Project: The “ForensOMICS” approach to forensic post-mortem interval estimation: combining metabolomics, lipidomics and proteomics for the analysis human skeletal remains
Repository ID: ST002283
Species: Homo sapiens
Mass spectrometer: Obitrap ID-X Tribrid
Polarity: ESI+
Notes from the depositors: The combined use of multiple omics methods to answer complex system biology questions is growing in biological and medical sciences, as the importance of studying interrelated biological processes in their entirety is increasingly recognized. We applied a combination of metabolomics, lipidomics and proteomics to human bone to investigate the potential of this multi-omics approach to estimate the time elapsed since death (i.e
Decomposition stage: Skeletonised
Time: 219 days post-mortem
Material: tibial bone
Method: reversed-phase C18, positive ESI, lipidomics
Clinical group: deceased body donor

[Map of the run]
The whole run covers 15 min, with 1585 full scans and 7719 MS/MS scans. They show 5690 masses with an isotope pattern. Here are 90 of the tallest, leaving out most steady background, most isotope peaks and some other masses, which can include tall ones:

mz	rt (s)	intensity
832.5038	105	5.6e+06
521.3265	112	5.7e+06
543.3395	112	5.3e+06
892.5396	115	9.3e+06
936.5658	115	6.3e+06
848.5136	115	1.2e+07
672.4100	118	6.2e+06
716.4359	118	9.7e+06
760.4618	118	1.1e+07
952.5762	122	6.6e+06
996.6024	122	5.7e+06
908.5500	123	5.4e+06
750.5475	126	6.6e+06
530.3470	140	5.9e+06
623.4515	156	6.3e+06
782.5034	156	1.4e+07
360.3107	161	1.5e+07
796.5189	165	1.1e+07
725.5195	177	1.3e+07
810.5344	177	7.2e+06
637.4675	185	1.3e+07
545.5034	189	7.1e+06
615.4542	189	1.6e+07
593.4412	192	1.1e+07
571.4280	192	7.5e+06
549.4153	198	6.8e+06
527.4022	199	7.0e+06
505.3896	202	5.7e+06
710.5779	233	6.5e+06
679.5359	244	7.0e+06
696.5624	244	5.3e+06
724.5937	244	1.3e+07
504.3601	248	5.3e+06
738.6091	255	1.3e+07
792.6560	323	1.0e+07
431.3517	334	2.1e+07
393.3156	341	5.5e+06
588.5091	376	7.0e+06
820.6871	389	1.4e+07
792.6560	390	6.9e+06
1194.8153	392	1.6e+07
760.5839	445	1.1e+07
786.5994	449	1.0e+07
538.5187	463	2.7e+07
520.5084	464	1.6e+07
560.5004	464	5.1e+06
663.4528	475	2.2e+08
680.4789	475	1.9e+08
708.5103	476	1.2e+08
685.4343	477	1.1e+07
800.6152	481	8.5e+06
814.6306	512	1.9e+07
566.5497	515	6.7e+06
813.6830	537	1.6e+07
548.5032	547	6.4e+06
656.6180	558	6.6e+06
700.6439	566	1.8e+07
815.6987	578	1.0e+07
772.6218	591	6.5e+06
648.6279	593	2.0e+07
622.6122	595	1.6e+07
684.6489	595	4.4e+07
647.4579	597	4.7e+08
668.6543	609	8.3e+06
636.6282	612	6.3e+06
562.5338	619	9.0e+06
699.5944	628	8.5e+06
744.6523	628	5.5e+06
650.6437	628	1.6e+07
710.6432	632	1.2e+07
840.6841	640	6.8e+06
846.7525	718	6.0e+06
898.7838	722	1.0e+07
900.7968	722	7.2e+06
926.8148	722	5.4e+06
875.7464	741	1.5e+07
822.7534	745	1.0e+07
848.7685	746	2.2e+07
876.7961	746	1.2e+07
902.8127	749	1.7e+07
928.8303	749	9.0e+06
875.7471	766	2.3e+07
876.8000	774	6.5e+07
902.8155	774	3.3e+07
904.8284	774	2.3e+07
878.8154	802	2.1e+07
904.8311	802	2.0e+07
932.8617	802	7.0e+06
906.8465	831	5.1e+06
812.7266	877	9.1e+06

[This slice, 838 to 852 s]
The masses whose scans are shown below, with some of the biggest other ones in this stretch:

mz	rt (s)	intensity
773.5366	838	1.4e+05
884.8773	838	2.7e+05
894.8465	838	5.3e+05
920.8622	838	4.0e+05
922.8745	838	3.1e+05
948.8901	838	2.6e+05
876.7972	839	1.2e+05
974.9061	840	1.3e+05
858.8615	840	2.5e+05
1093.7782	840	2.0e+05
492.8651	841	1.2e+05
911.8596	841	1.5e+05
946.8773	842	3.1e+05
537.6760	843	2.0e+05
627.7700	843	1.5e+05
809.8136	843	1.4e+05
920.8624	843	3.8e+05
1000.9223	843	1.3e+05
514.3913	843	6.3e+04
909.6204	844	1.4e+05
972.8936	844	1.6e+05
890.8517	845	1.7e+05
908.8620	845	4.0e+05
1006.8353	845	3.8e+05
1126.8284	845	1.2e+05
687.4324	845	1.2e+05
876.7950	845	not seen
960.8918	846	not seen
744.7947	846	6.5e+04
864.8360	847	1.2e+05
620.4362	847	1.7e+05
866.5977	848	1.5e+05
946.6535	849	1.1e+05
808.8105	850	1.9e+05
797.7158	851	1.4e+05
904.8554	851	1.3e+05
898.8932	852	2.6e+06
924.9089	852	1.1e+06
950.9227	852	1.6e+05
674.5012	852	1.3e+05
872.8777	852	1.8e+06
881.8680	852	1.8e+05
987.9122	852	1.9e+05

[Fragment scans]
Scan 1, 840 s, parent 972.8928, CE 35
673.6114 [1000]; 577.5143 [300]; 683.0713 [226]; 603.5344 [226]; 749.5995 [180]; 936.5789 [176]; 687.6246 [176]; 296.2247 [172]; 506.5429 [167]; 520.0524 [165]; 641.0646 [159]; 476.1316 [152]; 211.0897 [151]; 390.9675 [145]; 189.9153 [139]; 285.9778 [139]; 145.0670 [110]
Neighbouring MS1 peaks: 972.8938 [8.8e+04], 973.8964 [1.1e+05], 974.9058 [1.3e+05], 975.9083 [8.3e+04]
[M+NH4]+ of TG 59:3, C62H114O6 (rule-based lipid annotation).
Annotated peaks:
  603.5344: C39H71O4+
  673.6114: C44H81O4+
  687.6246: C45H83O4+

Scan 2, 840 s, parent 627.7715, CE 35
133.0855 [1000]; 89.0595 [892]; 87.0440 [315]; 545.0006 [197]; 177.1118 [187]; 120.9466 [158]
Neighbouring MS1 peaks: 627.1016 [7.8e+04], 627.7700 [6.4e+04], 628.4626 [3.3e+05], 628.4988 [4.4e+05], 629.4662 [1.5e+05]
Small ions: 89.0595 C4H9O2+, 87.0440 C4H7O2+.

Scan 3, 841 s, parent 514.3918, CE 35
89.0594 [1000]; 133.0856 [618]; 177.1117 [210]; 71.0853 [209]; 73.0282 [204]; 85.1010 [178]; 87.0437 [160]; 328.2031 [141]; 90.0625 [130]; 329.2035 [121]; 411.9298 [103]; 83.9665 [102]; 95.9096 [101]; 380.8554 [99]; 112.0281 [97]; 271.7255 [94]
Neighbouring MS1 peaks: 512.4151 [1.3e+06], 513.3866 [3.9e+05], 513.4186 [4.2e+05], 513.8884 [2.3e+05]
Small ions: 89.0594 C4H9O2+, 87.0437 C4H7O2+, 85.1010 C6H13+, 73.0282 C3H5O2+, 71.0853 C5H11+.

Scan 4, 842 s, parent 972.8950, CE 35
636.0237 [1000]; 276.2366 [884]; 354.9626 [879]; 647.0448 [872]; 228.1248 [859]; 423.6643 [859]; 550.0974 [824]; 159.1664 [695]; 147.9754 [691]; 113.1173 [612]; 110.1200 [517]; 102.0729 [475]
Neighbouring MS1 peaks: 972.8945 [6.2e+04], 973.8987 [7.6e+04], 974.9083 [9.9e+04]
Ion formula C62H118NO6+; adduct and structure open. A better scan would help confirm this. Much of the strong signal is not assigned to this ion.

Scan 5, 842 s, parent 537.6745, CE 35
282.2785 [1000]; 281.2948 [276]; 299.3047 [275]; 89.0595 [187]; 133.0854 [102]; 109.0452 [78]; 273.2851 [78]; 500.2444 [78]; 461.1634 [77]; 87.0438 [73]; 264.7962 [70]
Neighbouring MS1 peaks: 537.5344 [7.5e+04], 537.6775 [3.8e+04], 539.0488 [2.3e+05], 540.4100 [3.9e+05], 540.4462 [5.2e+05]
Small ions: 89.0595 C4H9O2+, 87.0438 C4H7O2+. The spectrum may be mixed.

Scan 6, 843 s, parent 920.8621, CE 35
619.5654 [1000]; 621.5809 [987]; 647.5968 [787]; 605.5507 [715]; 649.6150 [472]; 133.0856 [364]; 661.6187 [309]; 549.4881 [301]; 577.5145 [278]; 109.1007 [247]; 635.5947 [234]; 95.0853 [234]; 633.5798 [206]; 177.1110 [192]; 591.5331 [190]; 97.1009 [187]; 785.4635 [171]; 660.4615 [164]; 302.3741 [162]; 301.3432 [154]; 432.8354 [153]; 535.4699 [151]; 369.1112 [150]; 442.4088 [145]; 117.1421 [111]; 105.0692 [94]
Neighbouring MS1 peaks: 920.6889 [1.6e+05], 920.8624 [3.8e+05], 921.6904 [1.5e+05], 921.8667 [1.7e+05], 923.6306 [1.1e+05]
Level 3: TG 55:1 | C58H110O6 | [M+NH4]+.
Annotated peaks:
  95.0853: C7H11+
  97.1009: C7H13+
  105.0692: C8H9+
  109.1007: C8H13+
  535.4699: C34H63O4+
  591.5331: C38H71O4+
  605.5507: C39H73O4+
  619.5654: C40H75O4+
  621.5809: C40H77O4+
  633.5798: C41H77O4+
  635.5947: C41H79O4+
  647.5968: C42H79O4+

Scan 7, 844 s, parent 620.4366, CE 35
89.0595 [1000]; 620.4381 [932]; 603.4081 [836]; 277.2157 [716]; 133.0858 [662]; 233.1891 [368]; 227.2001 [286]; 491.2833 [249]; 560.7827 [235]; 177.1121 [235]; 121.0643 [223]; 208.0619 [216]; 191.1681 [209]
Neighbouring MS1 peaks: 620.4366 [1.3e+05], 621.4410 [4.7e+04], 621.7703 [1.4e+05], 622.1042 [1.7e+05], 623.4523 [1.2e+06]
Likely formula C32H58O10 ([M+NH4]+, ion C32H62NO10+). Confidence 0.96.
Structure candidates for C32H58O10 [M+NH4]+, most likely first:
  Igepal CA, CC(C)(C)CC(C)(C)c1ccc(OCCOCCOCCOCCOCCOCCOCCOCCOCCO)cc1, p=0.30
  CCCCCCCCc1ccc(OCCOCCOCCOCCOCCOCCOCCOCCOCCO)cc1, p=0.17
  CCCCCCCCc1ccccc1OCCOCCOCCOCCOCCOCCOCCOCCOCCO, p=0.03
  not listed, p=0.50
Annotated peaks:
  89.0595: C4H9O2+
  121.0643: C8H9O+
  177.1121: C8H17O4+
  227.2001: C14H27O2+
  233.1891: C16H25O+
  277.2157: C18H29O2+
  491.2833: C24H43O10+
  603.4081: C32H59O10+
  620.4381: C32H62NO10+ (precursor)

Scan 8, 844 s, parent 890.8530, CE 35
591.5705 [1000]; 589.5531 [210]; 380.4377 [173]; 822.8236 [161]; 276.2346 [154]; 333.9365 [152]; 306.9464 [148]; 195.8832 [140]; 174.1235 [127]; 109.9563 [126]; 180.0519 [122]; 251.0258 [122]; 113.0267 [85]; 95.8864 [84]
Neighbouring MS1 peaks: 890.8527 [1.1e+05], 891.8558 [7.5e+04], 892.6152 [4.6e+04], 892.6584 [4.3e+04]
Tentative composition C57H112NO5+. Confidence 0.74.
Annotated peaks:
  589.5531: C39H73O3+
  591.5705: C39H75O3+
  822.8236: C53H108NO4+

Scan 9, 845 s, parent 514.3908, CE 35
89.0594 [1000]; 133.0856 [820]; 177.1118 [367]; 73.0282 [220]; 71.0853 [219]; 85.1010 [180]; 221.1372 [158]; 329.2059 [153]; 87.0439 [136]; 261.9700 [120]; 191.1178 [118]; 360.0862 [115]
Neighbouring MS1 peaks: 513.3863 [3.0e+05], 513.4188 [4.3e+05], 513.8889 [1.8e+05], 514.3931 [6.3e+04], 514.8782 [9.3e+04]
Small ions: 89.0594 C4H9O2+, 87.0439 C4H7O2+, 85.1010 C6H13+, 73.0282 C3H5O2+, 71.0853 C5H11+. The spectrum may be mixed.

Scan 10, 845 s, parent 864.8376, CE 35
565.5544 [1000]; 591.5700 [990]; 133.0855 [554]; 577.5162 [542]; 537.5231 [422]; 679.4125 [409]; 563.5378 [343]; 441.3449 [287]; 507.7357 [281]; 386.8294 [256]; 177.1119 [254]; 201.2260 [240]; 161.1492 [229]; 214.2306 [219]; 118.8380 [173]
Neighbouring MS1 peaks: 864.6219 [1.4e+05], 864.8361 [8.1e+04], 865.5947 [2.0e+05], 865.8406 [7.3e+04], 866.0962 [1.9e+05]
Tentative composition C55H110NO5+.
Annotated peaks:
  537.5231: C35H69O3+
  563.5378: C37H71O3+
  565.5544: C37H73O3+
  591.5700: C39H75O3+

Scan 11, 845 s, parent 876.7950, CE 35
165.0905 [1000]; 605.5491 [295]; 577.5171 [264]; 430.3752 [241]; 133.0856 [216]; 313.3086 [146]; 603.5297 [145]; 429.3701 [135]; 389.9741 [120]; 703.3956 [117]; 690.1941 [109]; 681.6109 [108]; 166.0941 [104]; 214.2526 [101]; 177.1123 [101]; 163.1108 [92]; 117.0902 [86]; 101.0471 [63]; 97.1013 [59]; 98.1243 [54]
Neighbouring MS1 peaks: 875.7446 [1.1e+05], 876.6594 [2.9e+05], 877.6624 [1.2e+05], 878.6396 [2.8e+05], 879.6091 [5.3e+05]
Tentative composition C55H104NO6+.

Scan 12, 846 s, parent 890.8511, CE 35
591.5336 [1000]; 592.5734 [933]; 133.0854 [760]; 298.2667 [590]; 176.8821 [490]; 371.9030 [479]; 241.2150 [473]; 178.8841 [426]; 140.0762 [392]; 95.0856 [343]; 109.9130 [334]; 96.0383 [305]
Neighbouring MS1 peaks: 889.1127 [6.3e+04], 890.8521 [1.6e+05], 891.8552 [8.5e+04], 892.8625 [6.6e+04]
Ion formula C57H112NO5+; adduct and structure open. A better scan would help confirm this.

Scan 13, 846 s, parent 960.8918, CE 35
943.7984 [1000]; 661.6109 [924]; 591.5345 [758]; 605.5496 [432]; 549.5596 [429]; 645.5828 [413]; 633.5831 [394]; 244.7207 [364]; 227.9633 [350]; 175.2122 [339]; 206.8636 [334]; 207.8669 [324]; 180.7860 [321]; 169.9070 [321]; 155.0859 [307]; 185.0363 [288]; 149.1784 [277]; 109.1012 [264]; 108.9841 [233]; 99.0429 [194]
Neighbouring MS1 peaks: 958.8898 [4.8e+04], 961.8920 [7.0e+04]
Tentative composition C61H118NO6+. Much of the strong signal is not assigned to this ion.

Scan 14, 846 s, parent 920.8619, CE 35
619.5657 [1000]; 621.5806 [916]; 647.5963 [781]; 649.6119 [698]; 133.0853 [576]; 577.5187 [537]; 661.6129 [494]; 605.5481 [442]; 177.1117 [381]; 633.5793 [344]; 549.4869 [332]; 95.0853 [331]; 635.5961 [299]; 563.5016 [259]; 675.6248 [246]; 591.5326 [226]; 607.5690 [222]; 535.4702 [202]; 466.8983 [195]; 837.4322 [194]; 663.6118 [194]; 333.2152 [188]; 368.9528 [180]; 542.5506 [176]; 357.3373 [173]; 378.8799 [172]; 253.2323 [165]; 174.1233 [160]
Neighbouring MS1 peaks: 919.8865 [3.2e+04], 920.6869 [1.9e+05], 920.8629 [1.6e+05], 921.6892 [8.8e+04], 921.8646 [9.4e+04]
Tentative composition C58H114NO6+.
Annotated peaks:
  95.0853: C7H11+
  357.3373: C25H43N+•
  535.4702: C34H63O4+
  542.5506: C34H72NO3+
  549.4869: C35H65O4+
  563.5016: C36H67O4+
  577.5187: C37H69O4+
  591.5326: C38H71O4+
  605.5481: C39H73O4+
  619.5657: C40H75O4+
  621.5806: C40H77O4+
  633.5793: C41H77O4+
  635.5961: C41H79O4+
  647.5963: C42H79O4+
  649.6119: C42H81O4+
  661.6129: C43H81O4+
  675.6248: C44H83O4+

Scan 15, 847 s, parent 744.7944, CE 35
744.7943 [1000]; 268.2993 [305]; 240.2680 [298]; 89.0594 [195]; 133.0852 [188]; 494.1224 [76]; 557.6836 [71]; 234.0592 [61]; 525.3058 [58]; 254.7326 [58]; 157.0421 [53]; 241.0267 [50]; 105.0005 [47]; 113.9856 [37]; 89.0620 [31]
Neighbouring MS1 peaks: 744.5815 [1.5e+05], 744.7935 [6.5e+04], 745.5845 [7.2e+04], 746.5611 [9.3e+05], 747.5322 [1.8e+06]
Small ions: 89.0594 C4H9O2+. The spectrum may be mixed.

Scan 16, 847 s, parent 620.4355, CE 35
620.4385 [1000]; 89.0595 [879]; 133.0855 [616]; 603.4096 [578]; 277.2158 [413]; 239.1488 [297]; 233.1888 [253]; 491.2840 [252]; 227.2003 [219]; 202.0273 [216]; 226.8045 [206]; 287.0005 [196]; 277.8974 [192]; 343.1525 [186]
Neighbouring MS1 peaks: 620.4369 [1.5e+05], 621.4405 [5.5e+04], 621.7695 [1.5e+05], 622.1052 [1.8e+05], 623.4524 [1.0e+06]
Likely formula C32H58O10 ([M+NH4]+, ion C32H62NO10+). Confidence 0.93.
Structure candidates for C32H58O10 [M+NH4]+, most likely first:
  Igepal CA, CC(C)(C)CC(C)(C)c1ccc(OCCOCCOCCOCCOCCOCCOCCOCCOCCO)cc1, p=0.29
  CCCCCCCCc1ccc(OCCOCCOCCOCCOCCOCCOCCOCCOCCO)cc1, p=0.17
  CCCCCCCCc1ccccc1OCCOCCOCCOCCOCCOCCOCCOCCOCCO, p=0.03
  not listed, p=0.51
Annotated peaks:
  89.0595: C4H9O2+
  227.2003: C14H27O2+
  233.1888: C16H25O+
  239.1488: C10H23O6+
  277.2158: C18H29O2+
  491.2840: C24H43O10+
  603.4096: C32H59O10+
  620.4385: C32H62NO10+ (precursor)

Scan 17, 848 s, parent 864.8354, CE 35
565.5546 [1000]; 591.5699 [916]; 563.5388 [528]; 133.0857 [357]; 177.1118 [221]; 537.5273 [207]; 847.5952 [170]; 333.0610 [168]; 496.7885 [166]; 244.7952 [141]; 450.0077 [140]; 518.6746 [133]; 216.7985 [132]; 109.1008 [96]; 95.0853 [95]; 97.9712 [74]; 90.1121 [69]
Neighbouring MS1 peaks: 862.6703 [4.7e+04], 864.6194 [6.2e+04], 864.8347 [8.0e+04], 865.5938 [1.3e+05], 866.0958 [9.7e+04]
Tentative composition C55H110NO5+.
Annotated peaks:
  95.0853: C7H11+
  109.1008: C8H13+
  563.5388: C37H71O3+
  565.5546: C37H73O3+
  591.5699: C39H75O3+

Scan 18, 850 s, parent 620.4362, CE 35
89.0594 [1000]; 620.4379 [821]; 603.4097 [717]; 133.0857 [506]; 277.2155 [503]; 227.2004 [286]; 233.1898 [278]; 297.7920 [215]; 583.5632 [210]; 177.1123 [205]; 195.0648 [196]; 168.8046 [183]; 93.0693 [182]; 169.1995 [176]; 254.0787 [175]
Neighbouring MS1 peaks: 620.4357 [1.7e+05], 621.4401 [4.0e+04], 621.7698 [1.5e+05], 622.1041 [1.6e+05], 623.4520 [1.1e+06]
Likely formula C32H58O10 ([M+NH4]+, ion C32H62NO10+). Confidence 0.93.
Structure candidates for C32H58O10 [M+NH4]+, most likely first:
  Igepal CA, CC(C)(C)CC(C)(C)c1ccc(OCCOCCOCCOCCOCCOCCOCCOCCOCCO)cc1, p=0.29
  CCCCCCCCc1ccc(OCCOCCOCCOCCOCCOCCOCCOCCOCCO)cc1, p=0.17
  CCCCCCCCc1ccccc1OCCOCCOCCOCCOCCOCCOCCOCCOCCO, p=0.03
  not listed, p=0.51
Annotated peaks:
  89.0594: C4H9O2+
  93.0693: C7H9+
  177.1123: C8H17O4+
  195.0648: C10H11O4+
  227.2004: C14H27O2+
  233.1898: C16H25O+
  254.0787: C12H14O6+•
  277.2155: C18H29O2+
  603.4097: C32H59O10+
  620.4379: C32H62NO10+ (precursor)

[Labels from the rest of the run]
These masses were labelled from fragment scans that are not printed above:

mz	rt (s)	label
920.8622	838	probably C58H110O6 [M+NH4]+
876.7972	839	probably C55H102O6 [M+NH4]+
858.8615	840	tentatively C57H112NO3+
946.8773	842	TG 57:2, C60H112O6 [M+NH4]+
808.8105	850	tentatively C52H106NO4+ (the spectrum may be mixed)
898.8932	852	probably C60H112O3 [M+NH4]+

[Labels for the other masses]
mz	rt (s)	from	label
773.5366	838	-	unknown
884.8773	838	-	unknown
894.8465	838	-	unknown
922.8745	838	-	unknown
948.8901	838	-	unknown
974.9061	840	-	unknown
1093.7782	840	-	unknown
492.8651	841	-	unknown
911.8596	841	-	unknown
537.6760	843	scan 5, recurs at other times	unknown (perhaps background, or a peak's tail)
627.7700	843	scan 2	unknown
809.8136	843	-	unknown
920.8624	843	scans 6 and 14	TG 55:1, C58H110O6 [M+NH4]+
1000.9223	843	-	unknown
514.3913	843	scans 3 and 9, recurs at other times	unknown (perhaps background, or a peak's tail)
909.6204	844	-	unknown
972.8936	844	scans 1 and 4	TG 59:3, C62H114O6 [M+NH4]+
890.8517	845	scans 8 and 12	tentatively C57H112NO5+
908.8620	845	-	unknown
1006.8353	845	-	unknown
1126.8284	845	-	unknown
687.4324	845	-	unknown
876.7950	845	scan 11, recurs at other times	perhaps an isotope peak of C55H104NO6+ (not in the survey scan, so doubtful) (perhaps background, or a peak's tail)
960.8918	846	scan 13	tentatively C61H118NO6+ (the spectrum may be mixed) (not in the survey scan, so doubtful)
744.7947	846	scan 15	unknown
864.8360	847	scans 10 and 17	tentatively C55H110NO5+
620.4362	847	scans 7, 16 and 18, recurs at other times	probably C32H58O10 [M+NH4]+ (perhaps background, or a peak's tail)
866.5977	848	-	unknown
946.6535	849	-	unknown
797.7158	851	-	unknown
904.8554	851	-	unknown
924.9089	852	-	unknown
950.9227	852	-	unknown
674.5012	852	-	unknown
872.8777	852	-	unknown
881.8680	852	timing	probably [M+H]+ of the molecule that gives 898.8932 (C60H112O3)
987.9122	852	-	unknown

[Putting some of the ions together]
- At 852 s, 2 masses probably come from one molecule, C60H112O3: 898.8932 [M+NH4]+ and 881.8680 [M+H]+.